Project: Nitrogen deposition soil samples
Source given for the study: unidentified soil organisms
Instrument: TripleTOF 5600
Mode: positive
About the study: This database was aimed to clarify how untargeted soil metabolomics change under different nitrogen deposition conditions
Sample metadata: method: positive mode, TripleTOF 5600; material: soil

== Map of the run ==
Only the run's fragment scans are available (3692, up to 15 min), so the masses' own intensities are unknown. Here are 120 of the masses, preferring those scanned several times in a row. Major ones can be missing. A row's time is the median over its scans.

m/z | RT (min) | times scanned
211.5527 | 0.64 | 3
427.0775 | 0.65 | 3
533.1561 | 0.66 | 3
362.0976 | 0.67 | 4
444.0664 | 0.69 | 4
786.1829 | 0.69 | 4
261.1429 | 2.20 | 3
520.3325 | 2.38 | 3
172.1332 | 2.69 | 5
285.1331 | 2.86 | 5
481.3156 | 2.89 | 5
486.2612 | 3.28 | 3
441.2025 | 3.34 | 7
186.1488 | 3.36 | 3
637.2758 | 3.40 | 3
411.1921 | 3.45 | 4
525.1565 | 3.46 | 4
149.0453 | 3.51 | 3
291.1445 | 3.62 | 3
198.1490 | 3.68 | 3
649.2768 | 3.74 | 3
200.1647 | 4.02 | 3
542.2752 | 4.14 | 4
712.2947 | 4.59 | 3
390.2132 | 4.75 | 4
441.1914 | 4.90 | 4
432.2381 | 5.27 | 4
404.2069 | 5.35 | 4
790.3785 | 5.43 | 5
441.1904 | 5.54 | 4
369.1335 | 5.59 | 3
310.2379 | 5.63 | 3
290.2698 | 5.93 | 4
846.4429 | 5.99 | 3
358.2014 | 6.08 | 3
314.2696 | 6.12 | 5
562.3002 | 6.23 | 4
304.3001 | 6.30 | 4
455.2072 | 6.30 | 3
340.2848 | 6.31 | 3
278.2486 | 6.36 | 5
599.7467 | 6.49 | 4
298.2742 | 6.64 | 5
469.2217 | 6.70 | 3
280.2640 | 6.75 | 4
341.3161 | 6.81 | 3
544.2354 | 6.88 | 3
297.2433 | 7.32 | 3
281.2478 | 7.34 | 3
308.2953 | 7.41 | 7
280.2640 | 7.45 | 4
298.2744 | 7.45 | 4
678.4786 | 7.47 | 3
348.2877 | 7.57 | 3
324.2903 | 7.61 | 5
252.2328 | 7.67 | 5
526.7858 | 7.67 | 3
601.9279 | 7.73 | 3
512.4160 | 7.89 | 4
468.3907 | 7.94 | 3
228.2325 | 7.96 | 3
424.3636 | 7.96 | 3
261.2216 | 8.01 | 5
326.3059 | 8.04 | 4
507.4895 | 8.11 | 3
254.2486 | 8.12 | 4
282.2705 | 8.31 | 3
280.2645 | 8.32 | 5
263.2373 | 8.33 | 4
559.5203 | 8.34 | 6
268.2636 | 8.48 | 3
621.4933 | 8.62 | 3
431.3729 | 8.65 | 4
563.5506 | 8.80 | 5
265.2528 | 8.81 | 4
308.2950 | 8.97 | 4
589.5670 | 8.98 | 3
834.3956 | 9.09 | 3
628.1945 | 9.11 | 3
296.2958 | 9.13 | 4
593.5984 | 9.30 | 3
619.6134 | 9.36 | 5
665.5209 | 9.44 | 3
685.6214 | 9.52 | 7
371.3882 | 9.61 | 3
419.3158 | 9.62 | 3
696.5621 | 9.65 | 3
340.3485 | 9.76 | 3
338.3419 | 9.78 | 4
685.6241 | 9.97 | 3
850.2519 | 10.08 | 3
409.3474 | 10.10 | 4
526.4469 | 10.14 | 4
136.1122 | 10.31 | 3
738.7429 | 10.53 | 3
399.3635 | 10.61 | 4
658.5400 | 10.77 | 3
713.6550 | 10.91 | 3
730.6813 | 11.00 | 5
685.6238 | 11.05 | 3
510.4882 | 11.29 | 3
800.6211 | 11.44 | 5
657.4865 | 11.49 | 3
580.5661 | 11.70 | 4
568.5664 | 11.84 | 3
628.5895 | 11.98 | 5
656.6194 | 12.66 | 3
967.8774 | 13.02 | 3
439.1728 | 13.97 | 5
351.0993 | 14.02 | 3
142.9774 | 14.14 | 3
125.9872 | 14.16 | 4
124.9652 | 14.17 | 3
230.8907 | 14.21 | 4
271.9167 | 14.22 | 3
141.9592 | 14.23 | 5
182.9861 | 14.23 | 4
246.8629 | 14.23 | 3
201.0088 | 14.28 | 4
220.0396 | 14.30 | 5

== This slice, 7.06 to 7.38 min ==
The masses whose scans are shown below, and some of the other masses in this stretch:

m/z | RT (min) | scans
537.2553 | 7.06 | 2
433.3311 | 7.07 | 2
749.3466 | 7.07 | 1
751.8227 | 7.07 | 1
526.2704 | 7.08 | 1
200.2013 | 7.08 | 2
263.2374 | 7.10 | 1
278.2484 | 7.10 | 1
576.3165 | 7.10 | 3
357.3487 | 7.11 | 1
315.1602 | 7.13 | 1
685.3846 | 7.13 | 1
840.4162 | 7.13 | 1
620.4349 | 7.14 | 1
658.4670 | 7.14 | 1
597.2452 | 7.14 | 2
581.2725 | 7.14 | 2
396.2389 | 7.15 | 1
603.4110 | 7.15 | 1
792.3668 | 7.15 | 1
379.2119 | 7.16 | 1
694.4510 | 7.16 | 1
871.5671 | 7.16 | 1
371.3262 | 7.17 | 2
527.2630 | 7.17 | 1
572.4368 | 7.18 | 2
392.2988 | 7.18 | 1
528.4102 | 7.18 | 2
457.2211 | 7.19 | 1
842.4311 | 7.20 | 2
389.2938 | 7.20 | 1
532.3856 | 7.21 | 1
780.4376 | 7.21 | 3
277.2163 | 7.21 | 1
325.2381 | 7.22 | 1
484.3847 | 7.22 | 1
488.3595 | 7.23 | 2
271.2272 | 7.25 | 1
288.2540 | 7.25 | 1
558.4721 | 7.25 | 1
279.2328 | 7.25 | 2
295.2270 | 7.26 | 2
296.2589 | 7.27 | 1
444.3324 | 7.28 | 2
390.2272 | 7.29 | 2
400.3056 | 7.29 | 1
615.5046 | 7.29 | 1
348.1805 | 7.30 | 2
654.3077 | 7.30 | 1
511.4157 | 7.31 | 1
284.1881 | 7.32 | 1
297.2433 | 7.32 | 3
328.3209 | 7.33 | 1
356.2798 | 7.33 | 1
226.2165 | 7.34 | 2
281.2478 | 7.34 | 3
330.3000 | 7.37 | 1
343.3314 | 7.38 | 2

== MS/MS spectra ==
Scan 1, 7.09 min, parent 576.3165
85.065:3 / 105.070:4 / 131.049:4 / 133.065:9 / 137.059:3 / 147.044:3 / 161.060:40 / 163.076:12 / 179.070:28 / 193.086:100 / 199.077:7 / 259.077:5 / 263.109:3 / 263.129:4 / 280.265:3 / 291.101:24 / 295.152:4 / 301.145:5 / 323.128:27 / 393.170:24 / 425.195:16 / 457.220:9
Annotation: C31H46NO9+; most likely C31H42O9 as [M+NH4]+. No structure assigned.
Candidates for C31H42O9 [M+NH4]+, with the chance of each:
COc1cc(C(OC)C(COC(=O)CC(C)C)Oc2ccc(C=CCOC(=O)CC(C)C)cc2OC)ccc1O, p=0.13
none of these, p=0.87
Fragment ions:
105.070 C8H9+
133.065 C9H9O+
161.060 C10H9O2+
163.076 C10H11O2+
179.070 C10H11O3+
193.086 C11H13O3+
199.077 C13H11O2+
259.077 C18H11O2+
263.129 C15H19O4+
291.101 C19H15O3+
295.152 C16H23O5+
301.145 C18H21O4+
457.220 C26H33O7+

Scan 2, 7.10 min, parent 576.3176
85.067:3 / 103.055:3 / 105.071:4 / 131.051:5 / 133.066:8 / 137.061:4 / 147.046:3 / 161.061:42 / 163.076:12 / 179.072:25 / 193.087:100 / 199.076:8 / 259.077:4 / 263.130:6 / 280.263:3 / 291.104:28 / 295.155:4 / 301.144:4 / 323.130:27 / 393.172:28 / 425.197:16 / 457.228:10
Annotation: C31H46NO9+; most likely C31H42O9 as [M+NH4]+. No structure assigned.
Candidates for C31H42O9 [M+NH4]+, with the chance of each:
COc1cc(C(OC)C(COC(=O)CC(C)C)Oc2ccc(C=CCOC(=O)CC(C)C)cc2OC)ccc1O, p=0.13
none of these, p=0.87
Fragment ions:
131.051 C9H7O+
133.066 C9H9O+
161.061 C10H9O2+
163.076 C10H11O2+
179.072 C10H11O3+
193.087 C11H13O3+
199.076 C13H11O2+
263.130 C15H19O4+
291.104 C19H15O3+
295.155 C16H23O5+
301.144 C18H21O4+

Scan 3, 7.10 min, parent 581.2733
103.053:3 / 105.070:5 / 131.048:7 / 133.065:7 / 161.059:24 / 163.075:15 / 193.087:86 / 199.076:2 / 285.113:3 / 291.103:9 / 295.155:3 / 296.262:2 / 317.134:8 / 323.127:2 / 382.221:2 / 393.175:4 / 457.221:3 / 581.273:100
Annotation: Comes out with scan 1, and together they fit one molecule, C31H42O9, as [M+NH4]+ there and [M+Na]+ here. Tentatively COc1cc(C(OC)C(COC(=O)CC(C)C)Oc2ccc(C=CCOC(=O)CC(C)C)cc2OC)ccc1O (C31H42O9, [M+Na]+).
Candidates for C31H42O9 [M+Na]+, with the chance of each:
COc1cc(C(OC)C(COC(=O)CC(C)C)Oc2ccc(C=CCOC(=O)CC(C)C)cc2OC)ccc1O, p=0.53
none of these, p=0.47
Fragment ions:
105.070 C8H9+
131.048 C7H8NaO+
133.065 C9H9O+
163.075 C10H11O2+
193.087 C11H13O3+
291.103 C19H15O3+
581.273 precursor

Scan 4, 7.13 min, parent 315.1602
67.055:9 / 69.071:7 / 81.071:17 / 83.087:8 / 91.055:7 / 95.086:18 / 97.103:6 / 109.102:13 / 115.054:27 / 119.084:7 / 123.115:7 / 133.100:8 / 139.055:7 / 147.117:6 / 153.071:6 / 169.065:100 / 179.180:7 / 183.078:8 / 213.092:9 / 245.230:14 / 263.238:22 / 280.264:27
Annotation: The ion is C19H23O4+.
Fragment ions:
67.055 C5H7+
69.071 C5H9+
81.071 C6H9+
83.087 C6H11+
91.055 C7H7+
95.086 C7H11+
97.103 C7H13+
109.102 C8H13+
115.054 C9H7+
133.100 C10H13+
139.055 C11H7+
147.117 C11H15+
153.071 C12H9+
169.065 C12H9O+
213.092 C14H13O2+

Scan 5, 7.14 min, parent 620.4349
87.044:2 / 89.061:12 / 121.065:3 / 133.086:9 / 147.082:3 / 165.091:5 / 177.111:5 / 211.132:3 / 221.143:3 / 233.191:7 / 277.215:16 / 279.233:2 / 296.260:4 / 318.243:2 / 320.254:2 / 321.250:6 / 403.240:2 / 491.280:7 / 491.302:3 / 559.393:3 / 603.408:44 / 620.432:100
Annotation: Tentatively Igepal CA, CC(C)(C)CC(C)(C)c1ccc(OCCOCCOCCOCCOCCOCCOCCOCCOCCO)cc1 (C32H58O10, [M+NH4]+). Class: Benzene and substituted derivatives.
Candidates for C32H58O10 [M+NH4]+, with the chance of each:
Igepal CA, CC(C)(C)CC(C)(C)c1ccc(OCCOCCOCCOCCOCCOCCOCCOCCOCCO)cc1, p=0.64
CCCCCCCCc1ccc(OCCOCCOCCOCCOCCOCCOCCOCCOCCO)cc1, p=0.06
none of these, p=0.30
Fragment ions:
87.044 C4H7O2+
89.061 C4H9O2+
121.065 C8H9O+
133.086 C6H13O3+
147.082 C10H11O+
165.091 C10H13O2+
211.132 C12H19O3+
233.191 C16H25O+
277.215 C18H29O2+
279.233 C18H31O2+
296.260 C18H34NO2+
318.243 C20H32NO2+
603.408 C32H59O10+ (NH3 lost)
620.432 precursor

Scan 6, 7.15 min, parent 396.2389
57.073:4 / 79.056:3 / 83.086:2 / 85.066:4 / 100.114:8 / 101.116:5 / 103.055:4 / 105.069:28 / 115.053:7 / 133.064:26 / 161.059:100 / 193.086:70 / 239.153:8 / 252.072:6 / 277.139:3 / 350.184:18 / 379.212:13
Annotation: Tentatively COc1cc(C=CCOC(=O)CC(C)C)cc(OC)c1OC(=O)CC(C)C or a related isomer (C21H30O6, [M+NH4]+).
Candidates for C21H30O6 [M+NH4]+, with the chance of each:
COc1cc(C=CCOC(=O)CC(C)C)cc(OC)c1OC(=O)CC(C)C, p=0.41
CCC(C)C(=O)OCC=Cc1c(OC)cc(OC(=O)C(C)CC)cc1OC, p=0.04
none of these, p=0.55
Fragment ions:
85.066 C5H9O+
103.055 C8H7+
105.069 C8H9+
133.064 C9H9O+
161.059 C10H9O2+
193.086 C11H13O3+
379.212 C21H31O6+ (NH3 lost)

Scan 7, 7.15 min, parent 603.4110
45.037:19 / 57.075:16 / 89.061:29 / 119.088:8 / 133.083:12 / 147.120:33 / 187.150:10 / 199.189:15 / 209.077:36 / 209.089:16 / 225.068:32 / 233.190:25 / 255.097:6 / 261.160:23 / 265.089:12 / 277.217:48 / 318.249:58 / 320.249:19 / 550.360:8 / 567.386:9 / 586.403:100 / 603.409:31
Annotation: Comes out with scan 5, and the two masses fit one molecule, C32H58O10, as [M+NH4]+ there and [M+H]+ here. That would make the ion C32H59O10+.

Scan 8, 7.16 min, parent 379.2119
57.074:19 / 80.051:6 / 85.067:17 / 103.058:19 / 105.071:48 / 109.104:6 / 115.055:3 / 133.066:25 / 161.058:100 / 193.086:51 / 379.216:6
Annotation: Elutes with scan 6, and together they fit one molecule, C21H30O6, as [M+NH4]+ there and [M+H]+ here. So this ion is probably C21H31O6+.

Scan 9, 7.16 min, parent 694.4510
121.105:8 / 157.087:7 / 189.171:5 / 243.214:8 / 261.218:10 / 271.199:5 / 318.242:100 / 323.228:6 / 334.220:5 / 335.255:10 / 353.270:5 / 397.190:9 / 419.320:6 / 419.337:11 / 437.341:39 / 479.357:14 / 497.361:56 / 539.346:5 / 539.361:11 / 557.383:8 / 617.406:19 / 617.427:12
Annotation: Tentative composition C38H64NO10+.
Fragment ions:
157.087 C8H13O3+
243.214 C18H27+
334.220 C23H28NO+
353.270 C21H37O4+
397.190 C20H29O8+
419.320 C26H43O4+
419.337 C23H47O6+
437.341 C30H45O2+
479.357 C25H51O8+
497.361 C32H49O4+
539.361 C30H51O8+
557.383 C34H53O6+
617.406 C36H57O8+ (C2H7NO2 lost)
617.427 C33H61O10+ (C5H3N lost)

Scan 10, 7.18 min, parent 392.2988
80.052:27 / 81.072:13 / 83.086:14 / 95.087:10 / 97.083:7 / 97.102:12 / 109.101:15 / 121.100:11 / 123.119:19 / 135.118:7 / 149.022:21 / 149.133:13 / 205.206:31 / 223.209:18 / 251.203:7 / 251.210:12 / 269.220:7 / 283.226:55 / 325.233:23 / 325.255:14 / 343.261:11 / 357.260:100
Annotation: Neutral losses: H2O + NH3 to 357.260. Small ions: 135.118 C10H15+, 97.102 C7H13+, 95.087 C7H11+, 83.086 C6H11+.

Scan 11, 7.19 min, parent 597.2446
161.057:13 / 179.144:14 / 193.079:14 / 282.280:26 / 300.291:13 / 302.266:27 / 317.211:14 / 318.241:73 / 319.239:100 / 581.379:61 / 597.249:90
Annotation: Comes out with scan 3, and the two masses fit one molecule, C31H42O9, as [M+Na]+ there and [M+K]+ here. The ion is then C31H42KO9+.
Fragment ions:
179.144 C12H19O+
317.211 C20H29O3+
319.239 C19H36KO+
597.249 precursor

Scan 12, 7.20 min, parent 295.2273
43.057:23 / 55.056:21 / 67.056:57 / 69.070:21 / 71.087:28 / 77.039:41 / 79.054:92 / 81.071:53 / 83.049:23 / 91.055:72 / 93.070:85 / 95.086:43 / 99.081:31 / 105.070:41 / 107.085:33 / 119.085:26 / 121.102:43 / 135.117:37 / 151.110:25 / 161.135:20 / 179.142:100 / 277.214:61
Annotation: C18H31O3+; most likely C18H30O3 as [M+H]+. No structure assigned.
Fragment ions:
67.056 C5H7+
69.070 C5H9+
71.087 C5H11+
77.039 C6H5+
79.054 C6H7+
81.071 C6H9+
83.049 C5H7O+
91.055 C7H7+
93.070 C7H9+
95.086 C7H11+
99.081 C6H11O+
105.070 C8H9+
107.085 C8H11+
119.085 C9H11+
121.102 C9H13+
135.117 C10H15+
179.142 C12H19O+

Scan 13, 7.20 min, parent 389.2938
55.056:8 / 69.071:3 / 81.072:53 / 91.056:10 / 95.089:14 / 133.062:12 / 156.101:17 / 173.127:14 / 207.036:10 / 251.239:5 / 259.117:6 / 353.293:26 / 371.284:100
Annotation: Neutral losses: H2O to 371.284. Small ions: 81.072 C6H9+. Formula candidates: C22H37N4O2+ 0.09.

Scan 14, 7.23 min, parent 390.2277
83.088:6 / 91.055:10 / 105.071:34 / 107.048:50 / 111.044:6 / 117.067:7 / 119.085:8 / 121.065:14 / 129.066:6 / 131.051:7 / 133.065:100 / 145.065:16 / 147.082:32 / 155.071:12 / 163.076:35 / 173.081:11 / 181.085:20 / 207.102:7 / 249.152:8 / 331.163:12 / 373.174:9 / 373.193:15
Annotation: The ion is C22H32NO5+.
Fragment ions:
91.055 C7H7+
105.071 C8H9+
107.048 C7H7O+
111.044 C6H7O2+
119.085 C9H11+
121.065 C8H9O+
131.051 C9H7O+
133.065 C9H9O+
145.065 C10H9O+
147.082 C10H11O+
155.071 C8H11O3+
163.076 C10H11O2+
173.081 C8H13O4+
181.085 C10H13O3+
207.102 C12H15O3+

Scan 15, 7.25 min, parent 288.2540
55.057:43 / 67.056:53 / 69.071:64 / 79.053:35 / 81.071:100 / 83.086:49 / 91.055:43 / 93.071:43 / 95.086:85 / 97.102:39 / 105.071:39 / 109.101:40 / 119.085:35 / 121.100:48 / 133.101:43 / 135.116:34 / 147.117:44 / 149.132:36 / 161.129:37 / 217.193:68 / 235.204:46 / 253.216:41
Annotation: The ion is C16H34NO3+.
Fragment ions:
69.071 C5H9+
79.053 C6H7+
81.071 C6H9+
83.086 C6H11+
91.055 C7H7+
93.071 C7H9+
95.086 C7H11+
97.102 C7H13+
105.071 C8H9+
109.101 C8H13+
119.085 C9H11+
121.100 C9H13+
133.101 C10H13+
135.116 C10H15+
147.117 C11H15+
149.132 C11H17+
253.216 C16H29O2+ (H2O + NH3 lost)

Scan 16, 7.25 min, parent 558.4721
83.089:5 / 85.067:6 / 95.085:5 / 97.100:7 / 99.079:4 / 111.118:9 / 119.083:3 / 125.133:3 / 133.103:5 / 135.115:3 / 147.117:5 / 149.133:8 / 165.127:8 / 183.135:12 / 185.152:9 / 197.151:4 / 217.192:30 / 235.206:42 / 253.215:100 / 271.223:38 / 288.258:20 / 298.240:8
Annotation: Tentative composition C32H64NO6+.
Candidates for C32H60O6 [M+NH4]+, with the chance of each:
Malyngolide dimer, CCCCCCCCCC1(CO)CCC(C)C(=O)OC(CO)(CCCCCCCCC)CCC(C)C(=O)O1, p=0.13
none of these, p=0.87
Fragment ions:
95.085 C7H11+
97.100 C7H13+
111.118 C8H15+
133.103 C10H13+
147.117 C11H15+
149.133 C11H17+
165.127 C11H17O+
185.152 C11H21O2+
235.206 C16H27O+
253.215 C16H29O2+
298.240 C17H32NO3+

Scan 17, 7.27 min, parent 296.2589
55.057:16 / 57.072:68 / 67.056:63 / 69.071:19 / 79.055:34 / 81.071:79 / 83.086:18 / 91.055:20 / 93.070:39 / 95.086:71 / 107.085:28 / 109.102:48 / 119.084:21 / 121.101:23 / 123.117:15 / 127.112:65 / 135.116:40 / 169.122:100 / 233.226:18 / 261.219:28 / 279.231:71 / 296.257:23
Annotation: The ion is C18H34NO2+.
Fragment ions:
67.056 C5H7+
69.071 C5H9+
79.055 C6H7+
81.071 C6H9+
83.086 C6H11+
91.055 C7H7+
93.070 C7H9+
95.086 C7H11+
107.085 C8H11+
109.102 C8H13+
119.084 C9H11+
121.101 C9H13+
123.117 C9H15+
127.112 C8H15O+
135.116 C10H15+
169.122 C10H17O2+
233.226 C17H29+ (CH5NO2 lost)
279.231 C18H31O2+ (NH3 lost)
296.257 precursor

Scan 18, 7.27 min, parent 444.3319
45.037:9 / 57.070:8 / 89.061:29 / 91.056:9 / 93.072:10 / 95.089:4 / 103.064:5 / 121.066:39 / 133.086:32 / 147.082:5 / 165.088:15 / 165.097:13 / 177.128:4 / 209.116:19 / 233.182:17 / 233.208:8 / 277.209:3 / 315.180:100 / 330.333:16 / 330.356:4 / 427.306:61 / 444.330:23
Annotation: Tentative composition C24H46NO6+.
Fragment ions:
57.070 C4H9+
121.066 C8H9O+
147.082 C10H11O+
315.180 C16H27O6+
427.306 C24H43O6+ (NH3 lost)
444.330 precursor

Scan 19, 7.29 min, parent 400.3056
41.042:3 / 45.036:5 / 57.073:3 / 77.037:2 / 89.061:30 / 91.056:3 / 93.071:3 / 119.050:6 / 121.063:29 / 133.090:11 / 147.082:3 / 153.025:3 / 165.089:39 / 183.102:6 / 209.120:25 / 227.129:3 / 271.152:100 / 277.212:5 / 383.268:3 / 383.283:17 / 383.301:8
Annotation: Likely Triton X-45(n=4), CC(C)(C)CC(C)(C)c1ccc(OCCOCCOCCOCCO)cc1 (C22H38O5, [M+NH4]+). Class: Benzene and substituted derivatives.
Candidates for C22H38O5 [M+NH4]+, with the chance of each:
Triton X-45(n=4), CC(C)(C)CC(C)(C)c1ccc(OCCOCCOCCOCCO)cc1, p=0.78
none of these, p=0.22
Fragment ions:
119.050 C8H7O+
183.102 C10H15O3+
271.152 C14H23O5+ (*c1ccc(OCCOCCOCCOCCO)cc1)
383.283 C22H39O5+ (NH3 lost)

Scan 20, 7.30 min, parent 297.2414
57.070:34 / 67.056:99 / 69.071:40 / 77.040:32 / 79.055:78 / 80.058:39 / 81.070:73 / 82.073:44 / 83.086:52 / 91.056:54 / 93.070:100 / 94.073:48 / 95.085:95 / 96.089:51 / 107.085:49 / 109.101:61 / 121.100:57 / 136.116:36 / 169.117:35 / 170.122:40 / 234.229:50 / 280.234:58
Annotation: The ion is C18H33O3+. Some main peaks are unassigned, so the spectrum may be mixed.

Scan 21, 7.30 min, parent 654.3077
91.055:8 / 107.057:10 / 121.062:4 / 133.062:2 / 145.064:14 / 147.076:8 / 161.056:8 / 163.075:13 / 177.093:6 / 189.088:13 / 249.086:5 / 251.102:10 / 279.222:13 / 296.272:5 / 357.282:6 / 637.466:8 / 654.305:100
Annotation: Small ions: 147.076 C5H11N2O3+, 91.055 C7H7+. Often a marker: 91.055 (benzyl or tropylium); isomers are possible.

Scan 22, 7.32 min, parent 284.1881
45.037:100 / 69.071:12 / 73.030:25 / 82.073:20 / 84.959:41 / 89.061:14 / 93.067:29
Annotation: Small ions: 89.061 C4H9O2+, 69.071 C5H9+.

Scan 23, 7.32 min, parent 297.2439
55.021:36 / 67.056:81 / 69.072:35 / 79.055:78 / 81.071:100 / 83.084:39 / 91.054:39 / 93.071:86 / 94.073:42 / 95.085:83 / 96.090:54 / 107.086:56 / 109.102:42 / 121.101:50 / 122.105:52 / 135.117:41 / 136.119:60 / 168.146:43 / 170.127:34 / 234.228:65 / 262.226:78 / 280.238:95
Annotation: The ion is C18H33O3+.

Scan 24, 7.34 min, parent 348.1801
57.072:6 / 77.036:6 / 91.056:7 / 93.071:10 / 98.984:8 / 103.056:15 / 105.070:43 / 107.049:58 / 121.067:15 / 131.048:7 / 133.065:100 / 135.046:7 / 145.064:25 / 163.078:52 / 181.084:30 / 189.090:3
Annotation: C19H26NO5+; most likely C19H22O5 as [M+NH4]+. No structure assigned.
Fragment ions:
93.071 C7H9+
105.070 C8H9+
107.049 C7H7O+
133.065 C9H9O+
135.046 C8H7O2+
145.064 C10H9O+

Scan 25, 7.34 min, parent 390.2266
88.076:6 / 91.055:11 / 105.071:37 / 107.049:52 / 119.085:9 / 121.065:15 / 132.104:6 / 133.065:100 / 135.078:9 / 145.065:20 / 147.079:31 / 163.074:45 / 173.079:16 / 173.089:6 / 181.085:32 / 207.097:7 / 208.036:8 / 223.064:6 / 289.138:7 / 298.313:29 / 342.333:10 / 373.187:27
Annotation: The ion is C22H32NO5+.
Fragment ions:
91.055 C7H7+
105.071 C8H9+
107.049 C7H7O+
119.085 C9H11+
121.065 C8H9O+
133.065 C9H9O+
145.065 C10H9O+
181.085 C10H13O3+

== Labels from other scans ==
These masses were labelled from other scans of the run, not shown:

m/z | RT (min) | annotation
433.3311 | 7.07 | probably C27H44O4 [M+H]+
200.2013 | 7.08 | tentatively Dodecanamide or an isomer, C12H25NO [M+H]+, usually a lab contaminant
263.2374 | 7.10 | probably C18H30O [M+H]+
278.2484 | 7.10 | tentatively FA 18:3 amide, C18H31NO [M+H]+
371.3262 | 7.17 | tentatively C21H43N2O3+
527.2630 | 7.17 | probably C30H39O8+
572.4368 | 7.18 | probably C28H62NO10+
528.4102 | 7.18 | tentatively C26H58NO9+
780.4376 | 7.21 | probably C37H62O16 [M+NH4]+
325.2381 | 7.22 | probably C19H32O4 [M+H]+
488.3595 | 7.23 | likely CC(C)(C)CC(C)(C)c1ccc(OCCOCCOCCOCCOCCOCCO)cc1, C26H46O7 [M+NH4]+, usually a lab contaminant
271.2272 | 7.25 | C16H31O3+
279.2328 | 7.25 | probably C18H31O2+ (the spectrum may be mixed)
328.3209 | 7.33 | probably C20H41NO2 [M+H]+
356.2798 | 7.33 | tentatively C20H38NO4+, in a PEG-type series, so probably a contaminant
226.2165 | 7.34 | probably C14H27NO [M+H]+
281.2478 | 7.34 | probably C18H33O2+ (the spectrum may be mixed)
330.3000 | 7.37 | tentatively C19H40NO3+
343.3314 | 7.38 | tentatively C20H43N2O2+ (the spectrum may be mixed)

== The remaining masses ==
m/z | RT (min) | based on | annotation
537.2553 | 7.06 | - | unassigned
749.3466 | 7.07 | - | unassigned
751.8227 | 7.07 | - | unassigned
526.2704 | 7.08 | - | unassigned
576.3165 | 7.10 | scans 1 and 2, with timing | probably [M+NH4]+ of the molecule that gives 581.2725 (C31H42O9)
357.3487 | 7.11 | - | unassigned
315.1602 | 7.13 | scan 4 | C19H23O4+
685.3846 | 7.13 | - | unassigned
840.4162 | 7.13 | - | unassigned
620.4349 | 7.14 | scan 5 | tentatively Igepal CA, C32H58O10 [M+NH4]+, usually a lab contaminant
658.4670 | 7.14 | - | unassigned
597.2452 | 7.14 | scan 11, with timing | probably [M+K]+ of the molecule that gives 581.2725 (C31H42O9)
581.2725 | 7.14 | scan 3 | tentatively COc1cc(C(OC)C(COC(=O)CC(C)C)Oc2ccc(C=CCOC(=O)CC(C)C)cc2OC)ccc1O, C31H42O9 [M+Na]+
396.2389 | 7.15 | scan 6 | tentatively COc1cc(C=CCOC(=O)CC(C)C)cc(OC)c1OC(=O)CC(C)C or an isomer, C21H30O6 [M+NH4]+
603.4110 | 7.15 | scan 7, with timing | probably [M+H]+ of the molecule that gives 620.4349 (tentatively Igepal CA), usually a lab contaminant
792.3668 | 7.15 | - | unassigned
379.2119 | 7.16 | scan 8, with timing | probably [M+H]+ of the molecule that gives 396.2389 (tentatively COc1cc(C=CCOC(=O)CC(C)C)cc(OC)c1OC(=O)CC(C)C or an isomer)
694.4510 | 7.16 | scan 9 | tentatively C38H64NO10+
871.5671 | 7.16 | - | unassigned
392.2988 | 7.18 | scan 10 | unassigned
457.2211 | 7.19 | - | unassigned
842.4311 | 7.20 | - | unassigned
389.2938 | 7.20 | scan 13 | unassigned
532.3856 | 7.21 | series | likely a PEG-type polymer or detergent, in a series with steps of C2H4O
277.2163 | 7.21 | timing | probably [M+H-H2O]+ of the molecule that gives 295.2270 (C18H30O3)
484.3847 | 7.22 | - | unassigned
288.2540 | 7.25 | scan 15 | C16H34NO3+
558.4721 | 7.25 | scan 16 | tentatively C32H64NO6+
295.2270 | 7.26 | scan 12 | probably C18H30O3 [M+H]+
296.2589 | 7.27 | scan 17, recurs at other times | C18H34NO2+ (perhaps background, or a peak's tail)
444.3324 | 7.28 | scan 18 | tentatively C24H46NO6+, in a PEG-type series, so probably a contaminant
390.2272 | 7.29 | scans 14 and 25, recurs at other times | C22H32NO5+ (perhaps background, or a peak's tail)
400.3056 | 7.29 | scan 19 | likely Triton X-45(n=4), C22H38O5 [M+NH4]+, usually a lab contaminant
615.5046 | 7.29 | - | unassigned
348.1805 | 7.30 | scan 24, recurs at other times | probably C19H22O5 [M+NH4]+ (perhaps background, or a peak's tail)
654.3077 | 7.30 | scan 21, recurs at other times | unassigned (perhaps background, or a peak's tail)
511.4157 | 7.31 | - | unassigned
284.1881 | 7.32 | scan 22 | unassigned
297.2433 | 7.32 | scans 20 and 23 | probably C18H33O3+ (the spectrum may be mixed)

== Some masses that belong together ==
- At 7.14 min, 2 masses probably come from one molecule, tentatively Igepal CA (C32H58O10), usually a lab contaminant: 620.4349 [M+NH4]+ and 603.4110 [M+H]+.
- At 7.14 min, 3 masses probably come from one molecule, tentatively COc1cc(C(OC)C(COC(=O)CC(C)C)Oc2ccc(C=CCOC(=O)CC(C)C)cc2OC)ccc1O (C31H42O9): 581.2725 [M+Na]+, 576.3165 [M+NH4]+ and 597.2452 [M+K]+.
- At 7.15 min, 2 masses probably come from one molecule, tentatively COc1cc(C=CCOC(=O)CC(C)C)cc(OC)c1OC(=O)CC(C)C or an isomer (C21H30O6): 396.2389 [M+NH4]+ and 379.2119 [M+H]+.
- At 7.26 min, 2 masses probably come from one molecule, C18H30O3: 295.2270 [M+H]+ and 277.2163 [M+H-H2O]+.